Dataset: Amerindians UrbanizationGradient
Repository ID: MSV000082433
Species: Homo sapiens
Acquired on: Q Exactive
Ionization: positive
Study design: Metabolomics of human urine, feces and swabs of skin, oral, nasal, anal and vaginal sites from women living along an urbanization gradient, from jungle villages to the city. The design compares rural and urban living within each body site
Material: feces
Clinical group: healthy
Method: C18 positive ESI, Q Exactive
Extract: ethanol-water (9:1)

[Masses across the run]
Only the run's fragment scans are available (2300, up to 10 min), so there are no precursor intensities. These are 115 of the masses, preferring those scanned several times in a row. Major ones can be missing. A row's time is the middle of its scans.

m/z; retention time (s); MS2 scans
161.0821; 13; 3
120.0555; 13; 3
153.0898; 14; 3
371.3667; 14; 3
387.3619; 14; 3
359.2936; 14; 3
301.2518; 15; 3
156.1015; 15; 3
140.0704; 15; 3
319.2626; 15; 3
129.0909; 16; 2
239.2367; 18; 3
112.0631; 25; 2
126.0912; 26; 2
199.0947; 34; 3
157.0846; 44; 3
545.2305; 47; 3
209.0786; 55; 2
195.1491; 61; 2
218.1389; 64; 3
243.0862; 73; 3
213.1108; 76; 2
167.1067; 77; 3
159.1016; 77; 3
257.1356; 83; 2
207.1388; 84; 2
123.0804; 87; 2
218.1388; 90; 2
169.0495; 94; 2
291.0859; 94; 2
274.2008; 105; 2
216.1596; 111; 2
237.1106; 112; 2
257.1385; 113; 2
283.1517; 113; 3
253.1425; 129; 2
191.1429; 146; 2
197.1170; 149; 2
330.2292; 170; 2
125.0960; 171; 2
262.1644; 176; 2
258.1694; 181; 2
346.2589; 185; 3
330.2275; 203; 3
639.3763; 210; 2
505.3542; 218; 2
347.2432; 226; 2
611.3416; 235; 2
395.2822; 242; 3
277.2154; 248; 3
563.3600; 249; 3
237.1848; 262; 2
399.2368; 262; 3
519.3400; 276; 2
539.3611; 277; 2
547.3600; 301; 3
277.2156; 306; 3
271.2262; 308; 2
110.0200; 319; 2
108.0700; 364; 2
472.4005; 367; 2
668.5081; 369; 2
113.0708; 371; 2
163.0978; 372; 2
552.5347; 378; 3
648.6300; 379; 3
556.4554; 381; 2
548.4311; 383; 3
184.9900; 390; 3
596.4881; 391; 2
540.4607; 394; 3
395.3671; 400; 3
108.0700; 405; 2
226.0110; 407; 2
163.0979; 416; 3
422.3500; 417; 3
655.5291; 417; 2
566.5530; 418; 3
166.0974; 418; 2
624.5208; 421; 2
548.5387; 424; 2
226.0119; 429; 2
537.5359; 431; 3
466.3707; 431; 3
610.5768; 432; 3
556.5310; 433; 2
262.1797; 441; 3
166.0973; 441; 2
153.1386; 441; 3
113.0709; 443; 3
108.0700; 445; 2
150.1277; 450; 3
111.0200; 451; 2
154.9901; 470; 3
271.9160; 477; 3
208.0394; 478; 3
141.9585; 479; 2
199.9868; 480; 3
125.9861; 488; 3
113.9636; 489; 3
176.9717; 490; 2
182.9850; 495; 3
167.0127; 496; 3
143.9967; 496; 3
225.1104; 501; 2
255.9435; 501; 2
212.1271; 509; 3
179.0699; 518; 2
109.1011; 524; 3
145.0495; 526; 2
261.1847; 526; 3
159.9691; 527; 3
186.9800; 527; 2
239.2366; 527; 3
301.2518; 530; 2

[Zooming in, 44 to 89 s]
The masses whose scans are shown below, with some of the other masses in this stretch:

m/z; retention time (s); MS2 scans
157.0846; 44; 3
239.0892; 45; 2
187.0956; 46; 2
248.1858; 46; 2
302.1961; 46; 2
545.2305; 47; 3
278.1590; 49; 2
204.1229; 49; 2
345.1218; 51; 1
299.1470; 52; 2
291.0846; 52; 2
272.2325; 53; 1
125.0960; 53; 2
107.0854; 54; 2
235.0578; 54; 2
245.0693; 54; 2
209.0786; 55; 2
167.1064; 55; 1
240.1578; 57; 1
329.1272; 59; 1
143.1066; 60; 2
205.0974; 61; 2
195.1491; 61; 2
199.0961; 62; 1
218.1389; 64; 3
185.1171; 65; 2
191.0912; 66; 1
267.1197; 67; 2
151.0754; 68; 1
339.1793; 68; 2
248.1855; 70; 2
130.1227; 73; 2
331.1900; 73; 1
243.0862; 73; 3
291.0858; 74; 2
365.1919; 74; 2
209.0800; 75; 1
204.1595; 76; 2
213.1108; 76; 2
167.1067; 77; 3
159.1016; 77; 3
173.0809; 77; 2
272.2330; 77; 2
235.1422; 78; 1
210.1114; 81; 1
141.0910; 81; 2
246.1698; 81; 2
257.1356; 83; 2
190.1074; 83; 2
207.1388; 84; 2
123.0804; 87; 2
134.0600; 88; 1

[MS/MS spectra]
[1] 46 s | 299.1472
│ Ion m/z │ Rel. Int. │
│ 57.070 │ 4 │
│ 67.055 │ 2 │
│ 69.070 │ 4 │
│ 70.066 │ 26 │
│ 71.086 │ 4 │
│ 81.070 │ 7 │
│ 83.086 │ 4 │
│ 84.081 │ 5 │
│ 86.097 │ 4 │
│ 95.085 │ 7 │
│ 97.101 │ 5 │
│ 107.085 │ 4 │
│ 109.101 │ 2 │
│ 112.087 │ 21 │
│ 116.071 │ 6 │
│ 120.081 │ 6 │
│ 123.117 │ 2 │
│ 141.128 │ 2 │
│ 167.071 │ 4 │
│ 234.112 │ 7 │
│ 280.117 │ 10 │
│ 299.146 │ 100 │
Small ions: 123.117 C9H15+, 120.081 C8H10N+, 116.071 C5H10NO2+, 109.101 C8H13+, 107.085 C8H11+, 97.101 C7H13+, 95.085 C7H11+, 86.097 C5H12N+, 84.081 C5H10N+, 83.086 C6H11+, 81.070 C6H9+, 71.086 C5H11+, 70.066 C4H8N+, 69.070 C5H9+, 67.055 C5H7+, 57.070 C4H9+. Commonly read as 120.081 (phenylalanine immonium), 84.081 (lysine or pipecolate immonium), 70.066 (proline immonium), though other structures fit. Formula: undetermined. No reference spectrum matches.

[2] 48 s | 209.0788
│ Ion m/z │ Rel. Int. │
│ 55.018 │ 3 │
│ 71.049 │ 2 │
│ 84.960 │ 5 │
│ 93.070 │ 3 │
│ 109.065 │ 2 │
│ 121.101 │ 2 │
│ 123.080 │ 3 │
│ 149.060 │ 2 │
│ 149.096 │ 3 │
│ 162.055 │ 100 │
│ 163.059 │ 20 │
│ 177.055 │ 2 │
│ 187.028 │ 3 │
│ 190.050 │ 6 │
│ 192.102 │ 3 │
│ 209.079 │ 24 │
Ion formula probably C9H14NaO4+. Another ion of the same compound would help confirm this. Some main peaks are unassigned, so the spectrum may be mixed.

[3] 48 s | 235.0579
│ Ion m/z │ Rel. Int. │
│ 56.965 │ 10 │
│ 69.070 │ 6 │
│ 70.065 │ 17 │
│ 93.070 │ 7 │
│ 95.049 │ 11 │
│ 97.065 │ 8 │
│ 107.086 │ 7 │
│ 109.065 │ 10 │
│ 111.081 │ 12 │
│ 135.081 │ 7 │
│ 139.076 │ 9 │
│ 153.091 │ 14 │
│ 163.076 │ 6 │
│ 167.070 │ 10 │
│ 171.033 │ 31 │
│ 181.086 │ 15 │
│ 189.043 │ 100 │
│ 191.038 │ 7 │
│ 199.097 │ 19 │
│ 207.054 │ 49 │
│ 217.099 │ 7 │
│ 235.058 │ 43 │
Small ions: 135.081 C9H11O+, 107.086 C8H11+, 97.065 C6H9O+, 93.070 C7H9+, 70.065 C4H8N+, 69.070 C5H9+. Commonly read as 70.065 (proline immonium), though other structures fit. Formula: undetermined. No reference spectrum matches.

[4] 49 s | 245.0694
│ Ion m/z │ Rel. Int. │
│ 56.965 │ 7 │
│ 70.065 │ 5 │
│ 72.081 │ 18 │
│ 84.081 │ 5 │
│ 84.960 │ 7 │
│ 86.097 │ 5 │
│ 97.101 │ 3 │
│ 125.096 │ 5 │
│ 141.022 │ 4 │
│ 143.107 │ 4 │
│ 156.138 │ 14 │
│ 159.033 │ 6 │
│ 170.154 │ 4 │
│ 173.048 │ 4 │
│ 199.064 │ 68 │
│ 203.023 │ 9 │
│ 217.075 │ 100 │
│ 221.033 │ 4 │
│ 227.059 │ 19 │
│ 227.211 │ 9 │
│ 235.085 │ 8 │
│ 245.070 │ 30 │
Reads as metal adduct ion. (p = 0.62)

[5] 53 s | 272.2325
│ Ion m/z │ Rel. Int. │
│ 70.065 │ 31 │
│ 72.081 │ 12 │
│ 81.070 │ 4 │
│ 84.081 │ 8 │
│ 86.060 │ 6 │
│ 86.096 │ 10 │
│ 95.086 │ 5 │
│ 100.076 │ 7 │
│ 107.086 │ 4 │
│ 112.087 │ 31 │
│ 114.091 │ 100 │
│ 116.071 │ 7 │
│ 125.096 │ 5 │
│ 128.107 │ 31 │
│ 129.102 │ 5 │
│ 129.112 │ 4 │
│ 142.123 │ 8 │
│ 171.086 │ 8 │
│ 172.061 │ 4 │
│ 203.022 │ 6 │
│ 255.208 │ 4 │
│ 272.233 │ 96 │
Ion formula C14H30N3O2+; adduct and structure open. (p = 0.98).
Peak formulas, by exact mass: 272.233 C14H30N3O2+ (precursor); 255.208 C14H27N2O2+ (NH3 lost); 142.123 C8H16NO+ (C6H14N2O lost); 129.102 C6H13N2O+ (C8H17NO lost); 128.107 C7H14NO+ (C7H16N2O lost); 116.071 C5H10NO2+ (C9H20N2 lost); 114.091 C6H12NO+ (C8H18N2O lost); 112.087 C5H10N3+ (C9H20O2 lost); 107.086 C8H11+; 100.076 C5H10NO+ (C9H20N2O lost); 95.086 C7H11+ (C7H19N3O2 lost); 86.096 C5H12N+ (C9H18N2O2 lost); 86.060 C4H8NO+ (C10H22N2O lost); 84.081 C5H10N+ (C9H20N2O2 lost); 72.081 C4H10N+; 70.065 C4H8N+

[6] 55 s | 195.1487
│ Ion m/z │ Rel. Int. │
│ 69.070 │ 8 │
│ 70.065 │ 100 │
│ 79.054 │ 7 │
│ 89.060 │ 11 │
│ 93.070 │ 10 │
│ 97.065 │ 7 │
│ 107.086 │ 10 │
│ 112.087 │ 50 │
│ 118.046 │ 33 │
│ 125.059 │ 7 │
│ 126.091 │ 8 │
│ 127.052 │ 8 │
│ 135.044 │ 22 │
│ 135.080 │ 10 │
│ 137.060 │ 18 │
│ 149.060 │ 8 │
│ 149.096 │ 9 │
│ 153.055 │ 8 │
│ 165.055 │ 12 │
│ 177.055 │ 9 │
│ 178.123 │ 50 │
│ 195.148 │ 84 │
Ion formula probably C11H19N2O+. (p = 0.74).
Peak formulas, by exact mass: 195.148 C11H19N2O+ (precursor); 178.123 C11H16NO+ (NH3 lost); 149.096 C10H13O+ (CH6N2 lost); 135.080 C9H11O+ (C2H8N2 lost); 126.091 C7H12NO+ (C4H7N lost); 107.086 C8H11+ (C3H8N2O lost); 97.065 C6H9O+ (C5H10N2 lost); 93.070 C7H9+ (C4H10N2O lost); 79.054 C6H7+ (C5H12N2O lost); 70.065 C4H8N+ (C7H11NO lost); 69.070 C5H9+ (C6H10N2O lost)

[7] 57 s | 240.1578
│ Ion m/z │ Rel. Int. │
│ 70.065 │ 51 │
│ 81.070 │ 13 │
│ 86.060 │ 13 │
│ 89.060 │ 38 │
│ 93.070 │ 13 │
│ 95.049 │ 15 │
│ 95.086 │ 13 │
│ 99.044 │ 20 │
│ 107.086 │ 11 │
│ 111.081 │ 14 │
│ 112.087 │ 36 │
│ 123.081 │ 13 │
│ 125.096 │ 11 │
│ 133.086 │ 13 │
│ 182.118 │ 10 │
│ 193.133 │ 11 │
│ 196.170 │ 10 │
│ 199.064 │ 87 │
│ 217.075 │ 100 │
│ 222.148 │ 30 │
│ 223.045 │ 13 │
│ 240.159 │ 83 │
Ion C13H22NO3+, likely [M+H]+ of C13H21NO3; structure open. A better scan would help confirm this. (p = 0.75).
Peak formulas, by exact mass: 240.159 C13H22NO3+ (precursor); 222.148 C13H20NO2+ (H2O lost); 196.170 C12H22NO+ (CO2 lost); 182.118 C10H16NO2+ (C3H6O lost); 111.081 C7H11O+ (C6H11NO2 lost); 107.086 C8H11+ (C5H11NO3 lost); 99.044 C5H7O2+ (C8H15NO lost); 95.086 C7H11+ (C6H11NO3 lost); 95.049 C6H7O+ (C7H15NO2 lost); 93.070 C7H9+ (C6H13NO3 lost); 86.060 C4H8NO+ (C9H14O2 lost); 81.070 C6H9+ (C7H13NO3 lost); 70.065 C4H8N+ (C9H14O3 lost)

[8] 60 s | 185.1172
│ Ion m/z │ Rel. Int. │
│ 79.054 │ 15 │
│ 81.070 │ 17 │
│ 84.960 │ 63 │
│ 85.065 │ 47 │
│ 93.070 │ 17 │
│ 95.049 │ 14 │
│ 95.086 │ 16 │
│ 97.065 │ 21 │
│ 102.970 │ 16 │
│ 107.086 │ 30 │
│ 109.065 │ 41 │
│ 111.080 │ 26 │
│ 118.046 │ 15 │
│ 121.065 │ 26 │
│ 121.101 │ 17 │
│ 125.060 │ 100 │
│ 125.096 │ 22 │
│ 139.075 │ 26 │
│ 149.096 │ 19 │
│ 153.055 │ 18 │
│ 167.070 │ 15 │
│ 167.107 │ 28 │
Ion C10H17O3+, likely [M+H]+ of C10H16O3; structure open. (p = 0.83).
Peak formulas, by exact mass: 167.107 C10H15O2+ (H2O lost); 149.096 C10H13O+ (2 H2O lost); 139.075 C8H11O2+ (C2H6O lost); 125.060 C7H9O2+ (C3H8O lost); 121.065 C8H9O+; 111.080 C7H11O+ (C3H6O2 lost); 109.065 C7H9O+ (C3H8O2 lost); 107.086 C8H11+ (C2H6O3 lost); 97.065 C6H9O+ (C4H8O2 lost); 95.086 C7H11+ (C3H6O3 lost); 95.049 C6H7O+ (C4H10O2 lost); 93.070 C7H9+ (C3H8O3 lost); 85.065 C5H9O+ (C5H8O2 lost); 81.070 C6H9+ (C4H8O3 lost); 79.054 C6H7+ (C4H10O3 lost)

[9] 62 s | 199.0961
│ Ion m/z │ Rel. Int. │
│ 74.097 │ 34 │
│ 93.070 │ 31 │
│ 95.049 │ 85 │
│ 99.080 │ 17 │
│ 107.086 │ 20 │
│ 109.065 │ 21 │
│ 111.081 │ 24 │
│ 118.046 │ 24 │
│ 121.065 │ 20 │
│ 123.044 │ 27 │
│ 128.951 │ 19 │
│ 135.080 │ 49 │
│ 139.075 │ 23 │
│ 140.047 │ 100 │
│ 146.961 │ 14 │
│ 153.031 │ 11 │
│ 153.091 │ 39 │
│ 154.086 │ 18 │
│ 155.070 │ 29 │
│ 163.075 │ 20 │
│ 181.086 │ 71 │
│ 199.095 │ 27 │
Ion C10H15O4+, likely [M+H]+ of C10H14O4; structure open. A better scan would help confirm this. (p = 0.81).
Peak formulas, by exact mass: 199.095 C10H15O4+ (precursor); 181.086 C10H13O3+ (H2O lost); 163.075 C10H11O2+ (2 H2O lost); 155.070 C8H11O3+ (C2H4O lost); 153.091 C9H13O2+ (CH2O2 lost); 140.047 C7H8O3+•; 139.075 C8H11O2+ (C2H4O2 lost); 135.080 C9H11O+ (CH2O2 + H2O lost); 123.044 C7H7O2+ (C3H8O2 lost); 121.065 C8H9O+ (C2H6O3 lost); 111.081 C7H11O+ (C3H4O3 lost); 109.065 C7H9O+ (C3H6O3 lost); 107.086 C8H11+ (C2H4O4 lost); 99.080 C6H11O+ (C4H4O3 lost); 95.049 C6H7O+ (C4H8O3 lost); 93.070 C7H9+ (C3H6O4 lost)

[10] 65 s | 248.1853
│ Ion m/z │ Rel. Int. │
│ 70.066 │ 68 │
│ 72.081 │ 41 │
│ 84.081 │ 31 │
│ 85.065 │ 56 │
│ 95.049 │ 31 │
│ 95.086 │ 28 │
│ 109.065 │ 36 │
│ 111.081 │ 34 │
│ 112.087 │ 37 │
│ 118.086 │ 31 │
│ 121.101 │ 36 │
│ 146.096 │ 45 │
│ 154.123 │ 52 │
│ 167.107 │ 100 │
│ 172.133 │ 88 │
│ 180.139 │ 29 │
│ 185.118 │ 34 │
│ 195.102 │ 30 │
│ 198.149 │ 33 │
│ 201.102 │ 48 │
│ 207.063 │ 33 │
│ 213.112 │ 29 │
Ion formula probably C12H26NO4+. (p = 0.69).
Structure candidates for C12H22O4 [M+NH4]+, most likely first: 0.14 10-ethoxy-10-oxodecanoic acid, CCOC(=O)CCCCCCCCC(=O)O; 0.86 not listed
Peak formulas, by exact mass: 198.149 C11H20NO2+; 185.118 C10H17O3+; 180.139 C11H18NO+; 172.133 C9H18NO2+ (C3H8O2 lost); 167.107 C10H15O2+; 154.123 C9H16NO+; 146.096 C10H12N+; 118.086 C5H12NO2+ (C7H14O2 lost); 111.081 C7H11O+; 109.065 C7H9O+; 95.086 C7H11+; 95.049 C6H7O+; 85.065 C5H9O+ (C7H17NO3 lost); 84.081 C5H10N+ (C7H16O4 lost); 72.081 C4H10N+ (C8H16O4 lost); 70.066 C4H8N+ (C8H18O4 lost)

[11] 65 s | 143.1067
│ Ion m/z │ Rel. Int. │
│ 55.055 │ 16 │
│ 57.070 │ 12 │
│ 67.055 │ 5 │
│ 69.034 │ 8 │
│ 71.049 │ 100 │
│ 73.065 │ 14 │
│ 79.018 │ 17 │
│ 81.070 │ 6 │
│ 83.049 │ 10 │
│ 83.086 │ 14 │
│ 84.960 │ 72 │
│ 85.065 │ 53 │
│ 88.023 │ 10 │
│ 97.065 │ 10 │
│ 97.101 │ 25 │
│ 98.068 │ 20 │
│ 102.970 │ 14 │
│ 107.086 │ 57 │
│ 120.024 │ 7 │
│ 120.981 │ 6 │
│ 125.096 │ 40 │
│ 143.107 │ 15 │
Ion C8H15O2+, likely [M+H]+ of C8H14O2; structure open. (p = 0.87).
Peak formulas, by exact mass: 143.107 C8H15O2+ (precursor); 107.086 C8H11+ (2 H2O lost); 97.101 C7H13+ (CH2O2 lost); 97.065 C6H9O+ (C2H6O lost); 85.065 C5H9O+ (C3H6O lost); 83.086 C6H11+ (C2H4O2 lost); 83.049 C5H7O+ (C3H8O lost); 81.070 C6H9+ (C2H6O2 lost); 73.065 C4H9O+ (C4H6O lost); 71.049 C4H7O+ (C4H8O lost); 69.034 C4H5O+ (C4H10O lost); 67.055 C5H7+ (C3H8O2 lost); 57.070 C4H9+ (C4H6O2 lost); 55.055 C4H7+ (C4H8O2 lost)

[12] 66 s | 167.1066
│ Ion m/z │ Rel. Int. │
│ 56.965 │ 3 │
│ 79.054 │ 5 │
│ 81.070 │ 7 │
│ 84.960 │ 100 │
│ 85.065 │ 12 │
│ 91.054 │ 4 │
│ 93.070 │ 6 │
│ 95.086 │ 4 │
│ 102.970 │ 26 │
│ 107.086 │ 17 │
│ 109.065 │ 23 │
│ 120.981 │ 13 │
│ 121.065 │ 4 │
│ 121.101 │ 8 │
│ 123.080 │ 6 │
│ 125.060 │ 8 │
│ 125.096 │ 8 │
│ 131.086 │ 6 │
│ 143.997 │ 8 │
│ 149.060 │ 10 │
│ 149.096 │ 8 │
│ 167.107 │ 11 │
Ion C10H15O2+, likely [M+H]+ of C10H14O2; structure open. Some main peaks are unassigned, so the spectrum may be mixed.

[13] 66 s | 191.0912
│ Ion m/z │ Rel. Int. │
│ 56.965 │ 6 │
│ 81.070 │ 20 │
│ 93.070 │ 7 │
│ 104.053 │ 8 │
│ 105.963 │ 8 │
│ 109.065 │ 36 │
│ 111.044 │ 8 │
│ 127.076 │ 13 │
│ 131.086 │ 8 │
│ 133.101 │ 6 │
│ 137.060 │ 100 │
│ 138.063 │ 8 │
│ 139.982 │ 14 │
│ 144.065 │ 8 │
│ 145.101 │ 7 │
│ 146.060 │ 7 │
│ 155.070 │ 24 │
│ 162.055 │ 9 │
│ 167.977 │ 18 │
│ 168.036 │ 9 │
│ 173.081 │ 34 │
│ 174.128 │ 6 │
Ion C8H15O5+, likely [M+H]+ of C8H14O5; structure open. (p = 0.92).
Peak formulas, by exact mass: 173.081 C8H13O4+ (H2O lost); 155.070 C8H11O3+ (2 H2O lost); 137.060 C8H9O2+ (3 H2O lost); 127.076 C7H11O2+ (CH2O2 + H2O lost); 111.044 C6H7O2+; 109.065 C7H9O+; 93.070 C7H9+; 81.070 C6H9+ (C2H6O5 lost)

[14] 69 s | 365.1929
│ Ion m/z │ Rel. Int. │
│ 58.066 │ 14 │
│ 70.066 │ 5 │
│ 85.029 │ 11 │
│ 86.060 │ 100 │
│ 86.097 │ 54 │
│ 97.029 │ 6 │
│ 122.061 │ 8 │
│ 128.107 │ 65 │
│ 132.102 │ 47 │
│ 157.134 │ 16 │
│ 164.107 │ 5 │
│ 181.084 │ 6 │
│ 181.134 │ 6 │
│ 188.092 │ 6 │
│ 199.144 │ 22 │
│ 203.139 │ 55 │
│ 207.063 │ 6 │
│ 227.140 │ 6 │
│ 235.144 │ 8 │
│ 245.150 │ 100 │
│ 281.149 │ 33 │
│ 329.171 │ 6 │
Ion C15H29N2O8+, likely [M+H]+ of C15H28N2O8; structure open. (p = 0.96). Likely class: Carboxylic acids and derivatives.
Peak formulas, by exact mass: 329.171 C15H25N2O6+ (2 H2O lost); 281.149 C14H21N2O4+; 245.150 C11H21N2O4+ (C4H8O4 lost); 235.144 C13H19N2O2+; 227.140 C11H19N2O3+ (C4H10O5 lost); 203.139 C9H19N2O3+ (C6H10O5 lost); 199.144 C10H19N2O2+ (C5H10O6 lost); 188.092 C8H14NO4+ (C7H15NO4 lost); 181.134 C10H17N2O+ (C5H12O7 lost); 164.107 C10H14NO+; 157.134 C8H17N2O+; 132.102 C6H14NO2+; 128.107 C7H14NO+; 122.061 C7H8NO+; 97.029 C5H5O2+; 86.097 C5H12N+; 86.060 C4H8NO+; 85.029 C4H5O2+; 70.066 C4H8N+; 58.066 C3H8N+

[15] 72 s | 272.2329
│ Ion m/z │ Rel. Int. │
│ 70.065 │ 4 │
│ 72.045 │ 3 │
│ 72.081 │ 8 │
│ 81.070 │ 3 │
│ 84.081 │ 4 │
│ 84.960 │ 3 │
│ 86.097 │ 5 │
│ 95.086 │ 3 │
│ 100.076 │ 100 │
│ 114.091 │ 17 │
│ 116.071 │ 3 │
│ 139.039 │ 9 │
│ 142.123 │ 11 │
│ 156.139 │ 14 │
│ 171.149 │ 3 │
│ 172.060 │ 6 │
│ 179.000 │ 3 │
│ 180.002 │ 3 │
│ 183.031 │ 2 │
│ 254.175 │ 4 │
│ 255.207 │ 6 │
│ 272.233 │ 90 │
Ion C14H30N3O2+, likely [M+H]+ of C14H29N3O2; structure open. (p = 0.78).
Structure candidates for C14H29N3O2 [M+H]+, most likely first: 0.16 CCCCC(=O)NCCCCNCCCNC(C)=O (in silico); 0.05 CCCCC(=O)NCCCNCCCCNC(C)=O (in silico); 0.79 not listed
Peak formulas, by exact mass: 272.233 C14H30N3O2+ (precursor); 255.207 C14H27N2O2+ (NH3 lost); 156.139 C9H18NO+ (C5H12N2O lost); 142.123 C8H16NO+ (C6H14N2O lost); 114.091 C6H12NO+ (C8H18N2O lost); 100.076 C5H10NO+ (C9H20N2O lost); 86.097 C5H12N+ (C9H18N2O2 lost); 72.081 C4H10N+; 70.065 C4H8N+

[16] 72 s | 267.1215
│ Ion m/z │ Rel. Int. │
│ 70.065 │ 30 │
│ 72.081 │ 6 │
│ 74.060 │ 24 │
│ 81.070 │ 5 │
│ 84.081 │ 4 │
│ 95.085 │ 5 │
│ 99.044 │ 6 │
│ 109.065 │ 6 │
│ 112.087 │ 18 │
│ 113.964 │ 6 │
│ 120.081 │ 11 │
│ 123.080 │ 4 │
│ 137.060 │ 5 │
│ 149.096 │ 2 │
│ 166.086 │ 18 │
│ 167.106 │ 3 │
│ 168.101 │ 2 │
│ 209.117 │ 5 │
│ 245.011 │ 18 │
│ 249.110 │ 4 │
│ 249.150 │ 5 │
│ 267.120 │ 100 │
Mass differences fit H2O to 249.110. Small ions: 149.096 C10H13O+, 120.081 C8H10N+, 95.085 C7H11+, 84.081 C5H10N+, 81.070 C6H9+, 74.060 C3H8NO+, 72.081 C4H10N+, 70.065 C4H8N+. Commonly read as 120.081 (phenylalanine immonium), 70.065 (proline immonium), though other structures fit. Formula: undetermined. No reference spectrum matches.

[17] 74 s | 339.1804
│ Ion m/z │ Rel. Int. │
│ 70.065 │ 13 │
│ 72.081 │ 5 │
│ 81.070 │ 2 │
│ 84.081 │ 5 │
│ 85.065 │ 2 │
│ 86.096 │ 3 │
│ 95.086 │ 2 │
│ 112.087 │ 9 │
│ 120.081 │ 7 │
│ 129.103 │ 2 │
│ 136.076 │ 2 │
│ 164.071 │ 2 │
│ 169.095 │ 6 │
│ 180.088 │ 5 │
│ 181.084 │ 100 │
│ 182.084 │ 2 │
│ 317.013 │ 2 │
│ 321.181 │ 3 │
Small ions: 120.081 C8H10N+, 84.081 C5H10N+, 72.081 C4H10N+, 70.065 C4H8N+. Formula: undetermined. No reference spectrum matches.

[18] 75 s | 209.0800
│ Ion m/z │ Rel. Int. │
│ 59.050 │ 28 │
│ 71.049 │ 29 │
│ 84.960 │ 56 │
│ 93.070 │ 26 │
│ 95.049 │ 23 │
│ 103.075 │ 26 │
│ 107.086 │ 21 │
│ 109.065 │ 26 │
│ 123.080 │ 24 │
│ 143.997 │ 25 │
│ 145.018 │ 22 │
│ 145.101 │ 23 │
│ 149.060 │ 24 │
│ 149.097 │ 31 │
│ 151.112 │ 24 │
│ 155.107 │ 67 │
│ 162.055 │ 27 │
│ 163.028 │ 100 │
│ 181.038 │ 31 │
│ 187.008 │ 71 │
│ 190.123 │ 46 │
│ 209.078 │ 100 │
Mass differences fit C2H4O2 to 149.060. Small ions: 149.097 C10H13O+, 107.086 C8H11+, 93.070 C7H9+, 71.049 C4H7O+, 59.050 C3H7O+. Formula: undetermined. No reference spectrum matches.

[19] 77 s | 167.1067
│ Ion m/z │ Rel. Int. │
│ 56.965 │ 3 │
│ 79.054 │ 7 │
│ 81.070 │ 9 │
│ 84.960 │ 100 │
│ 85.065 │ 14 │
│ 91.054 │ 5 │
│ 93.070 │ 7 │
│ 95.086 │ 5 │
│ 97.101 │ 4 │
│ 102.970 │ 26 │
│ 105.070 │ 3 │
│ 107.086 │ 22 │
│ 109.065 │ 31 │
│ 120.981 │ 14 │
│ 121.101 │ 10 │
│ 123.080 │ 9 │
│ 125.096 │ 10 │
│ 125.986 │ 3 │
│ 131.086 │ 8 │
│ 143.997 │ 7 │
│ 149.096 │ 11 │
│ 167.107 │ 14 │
Ion C10H15O2+, likely [M+H]+ of C10H14O2; structure open. Some main peaks are unassigned, so the spectrum may be mixed.

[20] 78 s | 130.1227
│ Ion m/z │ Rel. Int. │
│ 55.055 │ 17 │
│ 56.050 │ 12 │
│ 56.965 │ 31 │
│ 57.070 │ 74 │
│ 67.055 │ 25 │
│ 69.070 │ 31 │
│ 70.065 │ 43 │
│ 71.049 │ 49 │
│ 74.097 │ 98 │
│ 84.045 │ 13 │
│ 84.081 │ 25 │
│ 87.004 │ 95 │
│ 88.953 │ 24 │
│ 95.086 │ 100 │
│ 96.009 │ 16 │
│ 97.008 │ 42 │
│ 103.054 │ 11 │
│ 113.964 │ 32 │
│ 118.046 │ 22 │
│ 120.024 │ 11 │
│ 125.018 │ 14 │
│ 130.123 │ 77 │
Ion C7H16NO+, likely [M+H]+ of C7H15NO; structure open. (p = 0.74).
Peak formulas, by exact mass: 130.123 C7H16NO+ (precursor); 95.086 C7H11+ (H2O + NH3 lost); 84.081 C5H10N+ (C2H6O lost); 74.097 C4H12N+ (C3H4O lost); 71.049 C4H7O+ (C3H9N lost); 70.065 C4H8N+ (C3H8O lost); 69.070 C5H9+ (C2H7NO lost); 67.055 C5H7+; 57.070 C4H9+ (C3H7NO lost); 56.050 C3H6N+ (C4H10O lost); 55.055 C4H7+ (C3H9NO lost)

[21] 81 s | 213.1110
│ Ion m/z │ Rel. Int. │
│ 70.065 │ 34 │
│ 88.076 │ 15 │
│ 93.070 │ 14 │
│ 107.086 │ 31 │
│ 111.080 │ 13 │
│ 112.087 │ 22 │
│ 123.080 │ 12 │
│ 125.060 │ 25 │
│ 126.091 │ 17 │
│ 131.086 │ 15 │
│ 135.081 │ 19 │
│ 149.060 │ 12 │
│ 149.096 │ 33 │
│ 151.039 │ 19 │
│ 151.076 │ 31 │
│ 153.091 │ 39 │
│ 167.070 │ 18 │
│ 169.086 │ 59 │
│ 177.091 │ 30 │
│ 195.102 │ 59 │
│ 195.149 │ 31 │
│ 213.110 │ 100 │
Mass differences fit H2O to 195.102, 2 H2O to 177.091, C2H4O2 to 153.091, CH2O2 + H2O to 149.096. Small ions: 107.086 C8H11+, 93.070 C7H9+, 88.076 C4H10NO+, 70.065 C4H8N+. Commonly read as 70.065 (proline immonium), though other structures fit. Formula: undetermined. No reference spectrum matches.

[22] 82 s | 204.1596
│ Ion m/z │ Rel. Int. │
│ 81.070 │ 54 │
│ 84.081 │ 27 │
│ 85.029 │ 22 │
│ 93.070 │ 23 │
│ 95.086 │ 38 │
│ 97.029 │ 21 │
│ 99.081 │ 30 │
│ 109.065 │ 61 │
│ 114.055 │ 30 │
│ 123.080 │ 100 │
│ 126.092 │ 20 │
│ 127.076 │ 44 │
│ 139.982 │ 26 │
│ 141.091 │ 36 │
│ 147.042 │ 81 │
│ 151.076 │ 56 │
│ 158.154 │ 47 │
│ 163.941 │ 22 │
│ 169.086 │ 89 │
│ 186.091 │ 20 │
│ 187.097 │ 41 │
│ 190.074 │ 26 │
Ion formula probably C10H22NO3+. (p = 0.83).
Peak formulas, by exact mass: 158.154 C9H20NO+ (CH2O2 lost); 141.091 C8H13O2+; 127.076 C7H11O2+; 109.065 C7H9O+; 99.081 C6H11O+ (C4H11NO2 lost); 97.029 C5H5O2+; 95.086 C7H11+; 93.070 C7H9+; 85.029 C4H5O2+; 81.070 C6H9+

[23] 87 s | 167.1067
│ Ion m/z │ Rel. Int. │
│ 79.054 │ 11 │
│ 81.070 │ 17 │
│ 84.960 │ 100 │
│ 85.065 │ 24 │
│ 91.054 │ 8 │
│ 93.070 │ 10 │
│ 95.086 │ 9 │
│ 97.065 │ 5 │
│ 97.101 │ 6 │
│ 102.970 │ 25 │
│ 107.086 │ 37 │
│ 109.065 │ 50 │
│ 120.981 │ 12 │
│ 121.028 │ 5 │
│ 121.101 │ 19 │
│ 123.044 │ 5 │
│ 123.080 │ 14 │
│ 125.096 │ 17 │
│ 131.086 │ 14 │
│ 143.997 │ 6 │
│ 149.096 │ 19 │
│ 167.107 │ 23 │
Ion C10H15O2+, likely [M+H]+ of C10H14O2; structure open. (p = 0.83).
Peak formulas, by exact mass: 167.107 C10H15O2+ (precursor); 149.096 C10H13O+ (H2O lost); 131.086 C10H11+ (2 H2O lost); 123.044 C7H7O2+ (C3H8 lost); 109.065 C7H9O+ (C3H6O lost); 107.086 C8H11+ (C2H4O2 lost); 97.101 C7H13+ (C3H2O2 lost); 97.065 C6H9O+ (C4H6O lost); 95.086 C7H11+ (C3H4O2 lost); 93.070 C7H9+ (C3H6O2 lost); 91.054 C7H7+ (C3H8O2 lost); 85.065 C5H9O+ (C5H6O lost); 81.070 C6H9+ (C4H6O2 lost); 79.054 C6H7+ (C4H8O2 lost)

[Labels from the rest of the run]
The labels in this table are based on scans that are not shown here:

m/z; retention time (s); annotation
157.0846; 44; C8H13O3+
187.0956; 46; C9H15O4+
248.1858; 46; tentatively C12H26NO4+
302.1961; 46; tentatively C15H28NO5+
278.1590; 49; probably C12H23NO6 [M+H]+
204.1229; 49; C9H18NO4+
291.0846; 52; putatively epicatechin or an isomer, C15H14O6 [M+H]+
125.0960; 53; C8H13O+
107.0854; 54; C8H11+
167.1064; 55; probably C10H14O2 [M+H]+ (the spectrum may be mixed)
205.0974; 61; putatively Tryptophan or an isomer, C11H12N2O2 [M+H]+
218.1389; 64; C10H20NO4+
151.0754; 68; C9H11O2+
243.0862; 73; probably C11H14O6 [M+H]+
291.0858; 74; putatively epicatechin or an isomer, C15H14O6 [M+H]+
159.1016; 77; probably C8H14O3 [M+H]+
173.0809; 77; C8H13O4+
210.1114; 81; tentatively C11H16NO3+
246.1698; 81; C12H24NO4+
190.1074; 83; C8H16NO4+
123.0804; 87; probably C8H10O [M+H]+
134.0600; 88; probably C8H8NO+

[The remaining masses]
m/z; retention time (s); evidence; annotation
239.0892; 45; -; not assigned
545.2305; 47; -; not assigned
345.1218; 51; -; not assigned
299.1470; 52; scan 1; not assigned
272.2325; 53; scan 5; C14H30N3O2+
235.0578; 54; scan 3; not assigned
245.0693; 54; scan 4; probably a metal adduct ion
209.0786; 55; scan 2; tentatively C9H14NaO4+ (the spectrum may be mixed)
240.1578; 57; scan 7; probably C13H21NO3 [M+H]+
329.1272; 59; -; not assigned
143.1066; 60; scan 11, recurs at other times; probably C8H14O2 [M+H]+ (perhaps background, or a peak's tail)
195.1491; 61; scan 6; tentatively C11H19N2O+
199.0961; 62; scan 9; probably C10H14O4 [M+H]+
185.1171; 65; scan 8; probably C10H16O3 [M+H]+
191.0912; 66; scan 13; probably C8H14O5 [M+H]+
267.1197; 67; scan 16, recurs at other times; not assigned (perhaps background, or a peak's tail)
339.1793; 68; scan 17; not assigned
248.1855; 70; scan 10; tentatively C12H26NO4+
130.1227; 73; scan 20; probably C7H15NO [M+H]+
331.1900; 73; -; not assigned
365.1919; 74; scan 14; probably C15H28N2O8 [M+H]+
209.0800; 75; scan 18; not assigned
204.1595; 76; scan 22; tentatively C10H22NO3+
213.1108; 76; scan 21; not assigned
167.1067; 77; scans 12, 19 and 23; probably C10H14O2 [M+H]+ (the spectrum may be mixed)
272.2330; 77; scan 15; probably C14H29N3O2 [M+H]+
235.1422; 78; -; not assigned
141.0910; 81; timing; probably [M+H-H2O]+ of the molecule that gives 159.1016 (C8H14O3)
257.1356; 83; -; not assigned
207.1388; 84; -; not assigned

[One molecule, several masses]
- At 77 s, 2 masses probably come from one molecule, C8H14O3: 159.1016 [M+H]+ and 141.0910 [M+H-H2O]+.